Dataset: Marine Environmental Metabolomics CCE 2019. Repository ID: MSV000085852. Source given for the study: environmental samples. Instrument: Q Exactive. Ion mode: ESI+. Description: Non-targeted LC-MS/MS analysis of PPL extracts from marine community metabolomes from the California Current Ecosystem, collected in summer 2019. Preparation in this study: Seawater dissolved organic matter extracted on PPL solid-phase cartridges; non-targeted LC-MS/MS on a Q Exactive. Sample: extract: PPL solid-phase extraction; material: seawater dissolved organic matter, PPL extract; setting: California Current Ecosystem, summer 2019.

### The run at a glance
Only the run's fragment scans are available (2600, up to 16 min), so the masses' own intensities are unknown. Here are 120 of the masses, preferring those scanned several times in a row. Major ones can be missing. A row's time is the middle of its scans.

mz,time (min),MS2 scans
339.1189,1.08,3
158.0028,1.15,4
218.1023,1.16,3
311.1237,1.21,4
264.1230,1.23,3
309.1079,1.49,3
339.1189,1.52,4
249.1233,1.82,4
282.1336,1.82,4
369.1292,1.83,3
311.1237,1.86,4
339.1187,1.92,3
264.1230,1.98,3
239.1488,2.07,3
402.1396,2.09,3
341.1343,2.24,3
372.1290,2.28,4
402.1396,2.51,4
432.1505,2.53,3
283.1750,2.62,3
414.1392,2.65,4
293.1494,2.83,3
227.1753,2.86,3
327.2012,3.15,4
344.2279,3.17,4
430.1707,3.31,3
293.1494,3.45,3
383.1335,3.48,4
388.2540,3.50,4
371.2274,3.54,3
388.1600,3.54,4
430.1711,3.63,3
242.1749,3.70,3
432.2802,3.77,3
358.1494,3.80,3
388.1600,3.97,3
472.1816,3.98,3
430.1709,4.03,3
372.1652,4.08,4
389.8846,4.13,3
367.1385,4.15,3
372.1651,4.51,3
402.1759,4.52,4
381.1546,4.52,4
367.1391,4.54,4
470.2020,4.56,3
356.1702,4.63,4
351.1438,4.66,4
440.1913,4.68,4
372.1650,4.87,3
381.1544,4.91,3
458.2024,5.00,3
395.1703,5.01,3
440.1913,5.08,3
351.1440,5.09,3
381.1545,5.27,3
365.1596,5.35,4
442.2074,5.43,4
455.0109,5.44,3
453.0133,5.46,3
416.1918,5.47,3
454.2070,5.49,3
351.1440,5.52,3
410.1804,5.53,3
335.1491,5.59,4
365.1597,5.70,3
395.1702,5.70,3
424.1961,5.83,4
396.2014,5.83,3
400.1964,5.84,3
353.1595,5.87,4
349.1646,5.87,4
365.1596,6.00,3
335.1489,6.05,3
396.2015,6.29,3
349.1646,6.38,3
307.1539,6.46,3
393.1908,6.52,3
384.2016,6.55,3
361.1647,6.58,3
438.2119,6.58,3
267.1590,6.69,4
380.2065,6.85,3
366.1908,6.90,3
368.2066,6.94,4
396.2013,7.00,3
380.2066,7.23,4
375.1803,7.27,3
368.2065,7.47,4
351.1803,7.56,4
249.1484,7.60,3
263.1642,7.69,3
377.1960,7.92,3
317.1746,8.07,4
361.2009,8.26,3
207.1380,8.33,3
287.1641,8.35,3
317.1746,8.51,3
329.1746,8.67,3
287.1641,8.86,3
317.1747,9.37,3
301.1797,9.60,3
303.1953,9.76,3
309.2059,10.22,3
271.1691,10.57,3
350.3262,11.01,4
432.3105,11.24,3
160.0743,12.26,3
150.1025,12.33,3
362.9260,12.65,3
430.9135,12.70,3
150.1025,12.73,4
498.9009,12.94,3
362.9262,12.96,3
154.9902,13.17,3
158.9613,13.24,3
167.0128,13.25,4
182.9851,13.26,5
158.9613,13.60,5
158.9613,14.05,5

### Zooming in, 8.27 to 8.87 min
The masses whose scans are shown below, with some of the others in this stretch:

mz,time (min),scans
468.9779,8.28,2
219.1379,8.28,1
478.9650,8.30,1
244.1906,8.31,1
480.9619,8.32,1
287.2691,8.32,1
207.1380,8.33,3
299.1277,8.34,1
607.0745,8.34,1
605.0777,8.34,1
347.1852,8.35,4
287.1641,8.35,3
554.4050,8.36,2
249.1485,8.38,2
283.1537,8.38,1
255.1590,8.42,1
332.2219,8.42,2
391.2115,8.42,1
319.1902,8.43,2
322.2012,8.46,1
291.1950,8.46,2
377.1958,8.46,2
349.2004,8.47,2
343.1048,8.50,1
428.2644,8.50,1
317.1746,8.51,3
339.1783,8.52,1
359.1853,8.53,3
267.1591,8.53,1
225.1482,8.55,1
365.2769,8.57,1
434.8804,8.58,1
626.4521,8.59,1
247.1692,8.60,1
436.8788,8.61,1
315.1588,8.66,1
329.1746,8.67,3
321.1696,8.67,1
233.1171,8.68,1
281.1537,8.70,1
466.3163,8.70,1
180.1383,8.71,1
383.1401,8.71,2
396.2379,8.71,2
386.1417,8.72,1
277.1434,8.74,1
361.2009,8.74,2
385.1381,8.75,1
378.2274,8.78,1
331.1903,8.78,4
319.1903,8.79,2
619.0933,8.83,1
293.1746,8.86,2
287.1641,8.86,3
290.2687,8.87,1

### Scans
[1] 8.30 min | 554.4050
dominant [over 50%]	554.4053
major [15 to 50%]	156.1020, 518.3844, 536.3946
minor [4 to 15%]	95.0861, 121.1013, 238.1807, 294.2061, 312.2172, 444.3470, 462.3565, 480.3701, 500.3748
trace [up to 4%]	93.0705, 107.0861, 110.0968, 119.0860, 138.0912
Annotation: Peaks explained: 536.3946 C31H54NO6+, 518.3844 C31H52NO5+. Likely formula C31H55NO7 ([M+H]+, ion C31H56NO7+).

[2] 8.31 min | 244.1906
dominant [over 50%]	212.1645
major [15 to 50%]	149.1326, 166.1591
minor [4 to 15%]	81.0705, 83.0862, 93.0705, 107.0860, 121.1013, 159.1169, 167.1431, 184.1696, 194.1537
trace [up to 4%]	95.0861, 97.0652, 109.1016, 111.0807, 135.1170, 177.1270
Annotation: Fragment formulas: 212.1645 C12H22NO2+, 166.1591 C11H20N+, 149.1326 C11H17+. Likely formula C13H25NO3 ([M+H]+, ion C13H26NO3+). Likely class: Fatty Acyls.

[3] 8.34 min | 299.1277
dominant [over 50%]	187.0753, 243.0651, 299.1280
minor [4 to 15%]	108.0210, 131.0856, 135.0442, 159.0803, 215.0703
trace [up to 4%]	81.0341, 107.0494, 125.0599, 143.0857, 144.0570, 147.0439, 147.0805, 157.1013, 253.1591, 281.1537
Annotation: Likely formula C18H18O4 ([M+H]+, ion C18H19O4+).

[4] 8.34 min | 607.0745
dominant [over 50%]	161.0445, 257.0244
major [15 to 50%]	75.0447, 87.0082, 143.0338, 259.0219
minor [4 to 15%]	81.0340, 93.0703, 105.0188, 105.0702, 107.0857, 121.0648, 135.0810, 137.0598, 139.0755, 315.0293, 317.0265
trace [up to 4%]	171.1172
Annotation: Small ions: 121.0648 C8H9O+, 107.0857 C8H11+, 105.0188 C3H5O4+, 87.0082 C3H3O3+, 75.0447 C3H7O2+. No confident formula. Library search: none.

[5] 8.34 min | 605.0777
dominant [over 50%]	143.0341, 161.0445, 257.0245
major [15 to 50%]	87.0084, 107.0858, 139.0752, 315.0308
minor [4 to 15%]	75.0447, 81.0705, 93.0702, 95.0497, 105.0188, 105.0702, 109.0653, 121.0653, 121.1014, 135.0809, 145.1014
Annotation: Formula only (level 4): ion C26H21O17+; adduct uncertain.

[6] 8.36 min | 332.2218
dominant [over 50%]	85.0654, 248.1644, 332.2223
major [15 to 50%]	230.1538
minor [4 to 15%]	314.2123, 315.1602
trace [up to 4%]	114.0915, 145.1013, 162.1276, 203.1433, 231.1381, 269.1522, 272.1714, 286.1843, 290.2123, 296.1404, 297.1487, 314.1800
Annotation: Fragments: 248.1644 C15H22NO2+, 85.0654 C5H9O+. The ion is C20H30NO3+.

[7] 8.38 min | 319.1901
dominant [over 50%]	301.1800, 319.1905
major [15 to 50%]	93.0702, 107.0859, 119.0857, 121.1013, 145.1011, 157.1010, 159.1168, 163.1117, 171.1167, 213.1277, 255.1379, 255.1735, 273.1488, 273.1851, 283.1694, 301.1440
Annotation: Peaks explained: 301.1800 C19H25O3+, 283.1694 C19H23O2+, 273.1851 C18H25O2+, 213.1277 C15H17O+, 163.1117 C11H15O+, 107.0859 C8H11+. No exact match. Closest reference: parthenolide, C=C1C(=O)OC2C1CCC(C)=CCCC1(C)OC21 ([M+H]+ 249.1485), shifted by +70.0419 (+C4H6O). So [M+H]+ of C19H26O4. The scaffold is a hypothesis.

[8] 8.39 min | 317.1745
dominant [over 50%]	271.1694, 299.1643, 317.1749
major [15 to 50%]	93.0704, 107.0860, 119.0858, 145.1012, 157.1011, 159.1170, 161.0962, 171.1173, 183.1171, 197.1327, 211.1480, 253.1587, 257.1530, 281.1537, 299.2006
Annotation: The ion is C19H25O4+.

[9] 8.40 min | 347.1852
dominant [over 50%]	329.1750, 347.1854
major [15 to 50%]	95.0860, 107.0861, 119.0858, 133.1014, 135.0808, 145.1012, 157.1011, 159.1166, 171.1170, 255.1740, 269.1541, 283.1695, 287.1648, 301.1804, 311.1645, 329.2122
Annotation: The ion is C20H27O5+.

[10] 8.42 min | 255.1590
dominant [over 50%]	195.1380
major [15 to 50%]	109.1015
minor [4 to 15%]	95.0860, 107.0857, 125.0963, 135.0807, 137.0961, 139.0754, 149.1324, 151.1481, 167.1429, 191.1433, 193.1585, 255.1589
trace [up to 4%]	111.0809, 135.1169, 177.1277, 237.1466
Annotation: The ion is C14H23O4+.

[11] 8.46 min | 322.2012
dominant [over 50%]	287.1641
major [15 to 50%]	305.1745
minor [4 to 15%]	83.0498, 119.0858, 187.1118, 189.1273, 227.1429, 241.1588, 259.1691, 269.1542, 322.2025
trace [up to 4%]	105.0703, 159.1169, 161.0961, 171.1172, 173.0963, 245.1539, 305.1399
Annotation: Assigned ions: 287.1641 C18H23O3+, 119.0858 C9H11+. Likely formula C18H24O4 ([M+NH4]+, ion C18H28NO4+).
Structure candidates for C18H24O4 [M+NH4]+, most likely first:
CC1=CC(=O)C(C)(CCC(=O)O)C2C3CC4CC12CC4(C)O3: 14%
CC(C=CC1(O)C(C)=C(C2CC2)C(=O)CC1(C)C)=CC(=O)O: 13%
C=CCC1=C(C)C(O)(C=CC(C)=CC(=O)O)C(C)(C)CC1=O: 6%
CC12CCC34CC3(CC(=O)O)C(=O)CCC4C1(C)CCC2=O: 6%
none of these: 61%

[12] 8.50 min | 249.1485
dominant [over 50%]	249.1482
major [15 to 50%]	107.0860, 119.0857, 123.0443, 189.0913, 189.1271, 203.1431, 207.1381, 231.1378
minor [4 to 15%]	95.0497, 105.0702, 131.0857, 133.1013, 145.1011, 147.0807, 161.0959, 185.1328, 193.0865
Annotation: Fragment formulas: 231.1378 C15H19O2+, 123.0443 C7H7O2+. The ion is C15H21O3+.

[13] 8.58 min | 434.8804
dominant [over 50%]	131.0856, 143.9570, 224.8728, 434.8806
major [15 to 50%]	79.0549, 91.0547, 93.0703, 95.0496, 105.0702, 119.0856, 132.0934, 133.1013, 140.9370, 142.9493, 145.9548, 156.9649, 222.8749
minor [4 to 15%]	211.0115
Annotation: Small ions: 131.0856 C10H11+, 105.0702 C8H9+, 93.0703 C7H9+, 91.0547 C7H7+, 79.0549 C6H7+. Often a marker: 91.0547 (benzyl or tropylium); isomers are possible. No confident formula. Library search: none.

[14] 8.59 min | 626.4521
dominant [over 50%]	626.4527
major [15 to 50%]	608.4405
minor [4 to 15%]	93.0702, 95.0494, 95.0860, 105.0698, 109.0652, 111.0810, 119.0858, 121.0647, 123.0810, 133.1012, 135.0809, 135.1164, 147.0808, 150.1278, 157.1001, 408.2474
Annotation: Best ion formula, uncertain: C37H60N3O5+. Another ion of the same compound would help confirm this.

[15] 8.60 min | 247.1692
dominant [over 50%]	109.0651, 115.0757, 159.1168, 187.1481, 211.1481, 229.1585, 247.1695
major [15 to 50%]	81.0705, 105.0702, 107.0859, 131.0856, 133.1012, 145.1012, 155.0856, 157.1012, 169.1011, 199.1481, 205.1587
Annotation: Assigned ions: 211.1481 C16H19+, 159.1168 C12H15+, 115.0757 C6H11O2+, 109.0651 C7H9O+. The ion is C16H23O2+.

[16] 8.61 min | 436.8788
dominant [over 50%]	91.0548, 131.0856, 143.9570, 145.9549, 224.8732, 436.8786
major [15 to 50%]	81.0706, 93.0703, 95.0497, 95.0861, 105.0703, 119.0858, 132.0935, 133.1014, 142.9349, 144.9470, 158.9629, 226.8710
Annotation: Small ions: 131.0856 C10H11+, 105.0703 C8H9+, 95.0497 C6H7O+, 93.0703 C7H9+, 91.0548 C7H7+. Often a marker: 91.0548 (benzyl or tropylium); isomers are possible. No confident formula. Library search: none.

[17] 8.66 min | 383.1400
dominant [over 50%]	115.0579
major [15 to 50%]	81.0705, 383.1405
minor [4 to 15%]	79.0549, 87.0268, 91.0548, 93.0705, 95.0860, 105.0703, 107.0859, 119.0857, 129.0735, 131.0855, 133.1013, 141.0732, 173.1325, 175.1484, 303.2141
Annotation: Small ions: 119.0857 C9H11+, 95.0860 C7H11+, 93.0705 C7H9+, 81.0705 C6H9+, 79.0549 C6H7+. No confident formula. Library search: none.

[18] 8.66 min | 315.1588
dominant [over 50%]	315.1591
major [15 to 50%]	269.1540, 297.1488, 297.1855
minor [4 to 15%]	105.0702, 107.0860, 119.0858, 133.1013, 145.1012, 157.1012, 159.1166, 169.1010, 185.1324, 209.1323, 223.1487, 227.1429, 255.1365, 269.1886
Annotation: Precursor loses H2O to 297.1488, CH2O2 to 269.1540, C6H10O4 to 169.1010. Fragment formulas: 297.1488 C19H21O3+, 269.1540 C18H21O2+, 209.1323 C16H17+. The ion is C19H23O4+.

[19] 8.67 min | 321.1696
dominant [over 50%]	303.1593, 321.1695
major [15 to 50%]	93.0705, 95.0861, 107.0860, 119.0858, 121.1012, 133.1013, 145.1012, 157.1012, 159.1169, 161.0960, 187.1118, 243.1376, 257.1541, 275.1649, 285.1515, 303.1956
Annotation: Precursor loses H2O to 303.1593, CH2O2 to 275.1649, CH2O2 + H2O to 257.1541, C6H10O5 to 159.1169. Likely formula C18H24O5 ([M+H]+, ion C18H25O5+).

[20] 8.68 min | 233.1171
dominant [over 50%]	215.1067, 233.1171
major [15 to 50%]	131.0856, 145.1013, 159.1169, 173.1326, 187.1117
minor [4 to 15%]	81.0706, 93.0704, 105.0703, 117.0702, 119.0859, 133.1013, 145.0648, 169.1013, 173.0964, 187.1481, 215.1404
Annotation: Assigned product ions: 215.1067 C14H15O2+, 187.1117 C13H15O+, 159.1169 C12H15+. The ion is C14H17O3+.

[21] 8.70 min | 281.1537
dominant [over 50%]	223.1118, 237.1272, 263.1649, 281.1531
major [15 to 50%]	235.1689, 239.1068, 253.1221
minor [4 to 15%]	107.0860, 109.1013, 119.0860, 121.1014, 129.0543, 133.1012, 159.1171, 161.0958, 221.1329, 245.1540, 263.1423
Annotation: Precursor loses C2H4 to 253.1221, C3H6 to 239.1068, C2H4O2 to 221.1329. Assigned product ions: 253.1221 C17H17O2+, 239.1068 C16H15O2+, 237.1272 C17H17O+, 223.1118 C16H15O+, 221.1329 C17H17+, 107.0860 C8H11+. The ion is C19H21O2+.

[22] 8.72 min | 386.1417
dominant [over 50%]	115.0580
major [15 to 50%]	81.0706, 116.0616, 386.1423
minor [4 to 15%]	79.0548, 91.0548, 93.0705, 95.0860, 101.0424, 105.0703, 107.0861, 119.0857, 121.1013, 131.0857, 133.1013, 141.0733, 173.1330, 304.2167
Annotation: Small ions: 107.0861 C8H11+, 95.0860 C7H11+, 93.0705 C7H9+, 81.0706 C6H9+, 79.0548 C6H7+. No confident formula. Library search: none.

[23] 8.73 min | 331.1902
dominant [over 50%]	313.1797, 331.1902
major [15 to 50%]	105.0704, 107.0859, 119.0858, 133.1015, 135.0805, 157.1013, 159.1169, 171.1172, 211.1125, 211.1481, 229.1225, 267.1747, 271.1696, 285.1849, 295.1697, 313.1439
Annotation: Precursor loses H2O to 313.1797, CH2O2 to 285.1849, C2H4O2 to 271.1696, CH2O2 + H2O to 267.1747. The ion is C20H27O4+.

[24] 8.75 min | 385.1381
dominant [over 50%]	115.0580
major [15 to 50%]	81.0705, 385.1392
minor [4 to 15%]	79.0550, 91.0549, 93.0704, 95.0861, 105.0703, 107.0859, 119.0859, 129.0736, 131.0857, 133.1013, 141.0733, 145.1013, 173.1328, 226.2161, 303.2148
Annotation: Small ions: 119.0859 C9H11+, 95.0861 C7H11+, 93.0704 C7H9+, 81.0705 C6H9+, 79.0550 C6H7+. No confident formula. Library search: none.

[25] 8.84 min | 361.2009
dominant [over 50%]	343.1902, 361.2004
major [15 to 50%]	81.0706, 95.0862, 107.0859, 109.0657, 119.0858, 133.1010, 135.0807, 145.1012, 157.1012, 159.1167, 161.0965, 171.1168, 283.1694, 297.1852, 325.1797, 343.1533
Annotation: Precursor loses 2 H2O to 325.1797, CH2O2 + H2O to 297.1852. The ion is C21H29O5+.

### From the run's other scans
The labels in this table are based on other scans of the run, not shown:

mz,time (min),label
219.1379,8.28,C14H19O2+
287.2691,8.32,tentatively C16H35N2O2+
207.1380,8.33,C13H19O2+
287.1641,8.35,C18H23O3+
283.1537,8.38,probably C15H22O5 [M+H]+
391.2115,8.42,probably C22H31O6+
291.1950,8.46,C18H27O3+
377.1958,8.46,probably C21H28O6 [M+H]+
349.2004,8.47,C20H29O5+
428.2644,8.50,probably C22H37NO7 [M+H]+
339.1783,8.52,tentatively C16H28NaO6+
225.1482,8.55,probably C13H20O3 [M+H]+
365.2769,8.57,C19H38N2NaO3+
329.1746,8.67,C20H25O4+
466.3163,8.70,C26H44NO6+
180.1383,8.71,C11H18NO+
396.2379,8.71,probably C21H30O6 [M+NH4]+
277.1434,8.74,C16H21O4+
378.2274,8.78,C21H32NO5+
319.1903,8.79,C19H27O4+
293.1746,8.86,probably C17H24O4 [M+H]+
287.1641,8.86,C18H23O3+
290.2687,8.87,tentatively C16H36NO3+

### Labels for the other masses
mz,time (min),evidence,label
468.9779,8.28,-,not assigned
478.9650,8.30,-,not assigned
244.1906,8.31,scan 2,probably C13H25NO3 [M+H]+
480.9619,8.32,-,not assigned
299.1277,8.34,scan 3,probably C18H18O4 [M+H]+
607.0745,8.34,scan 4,not assigned
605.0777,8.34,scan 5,C26H21O17+
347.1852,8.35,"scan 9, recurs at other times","C20H27O5+ (perhaps background, or a peak's tail)"
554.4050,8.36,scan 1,probably C31H55NO7 [M+H]+
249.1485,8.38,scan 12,C15H21O3+
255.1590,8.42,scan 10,C14H23O4+
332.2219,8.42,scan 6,C20H30NO3+
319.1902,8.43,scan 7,probably C19H26O4 [M+H]+
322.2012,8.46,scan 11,probably C18H24O4 [M+NH4]+
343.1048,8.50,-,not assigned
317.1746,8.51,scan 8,C19H25O4+
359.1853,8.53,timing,probably [M+H-H2O]+ of the molecule that gives 377.1958 (C21H28O6)
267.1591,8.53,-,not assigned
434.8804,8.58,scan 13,not assigned
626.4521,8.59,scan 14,tentatively C37H60N3O5+
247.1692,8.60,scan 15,C16H23O2+
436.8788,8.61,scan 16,not assigned
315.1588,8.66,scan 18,C19H23O4+
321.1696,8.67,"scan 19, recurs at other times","probably C18H24O5 [M+H]+ (perhaps background, or a peak's tail)"
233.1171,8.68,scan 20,C14H17O3+
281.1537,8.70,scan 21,C19H21O2+
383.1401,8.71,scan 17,not assigned
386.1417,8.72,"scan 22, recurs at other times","not assigned (perhaps background, or a peak's tail)"
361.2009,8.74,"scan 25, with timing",probably [M+H-H2O]+ of the molecule that gives 396.2379 (C21H30O6)
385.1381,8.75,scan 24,not assigned
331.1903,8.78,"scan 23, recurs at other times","C20H27O4+ (perhaps background, or a peak's tail)"
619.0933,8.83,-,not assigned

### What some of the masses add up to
- At 8.46 min, 2 masses probably come from one molecule, C21H28O6: 377.1958 [M+H]+ and 359.1853 [M+H-H2O]+.
- At 8.71 min, 2 masses probably come from one molecule, C21H30O6: 396.2379 [M+NH4]+ and 361.2009 [M+H-H2O]+.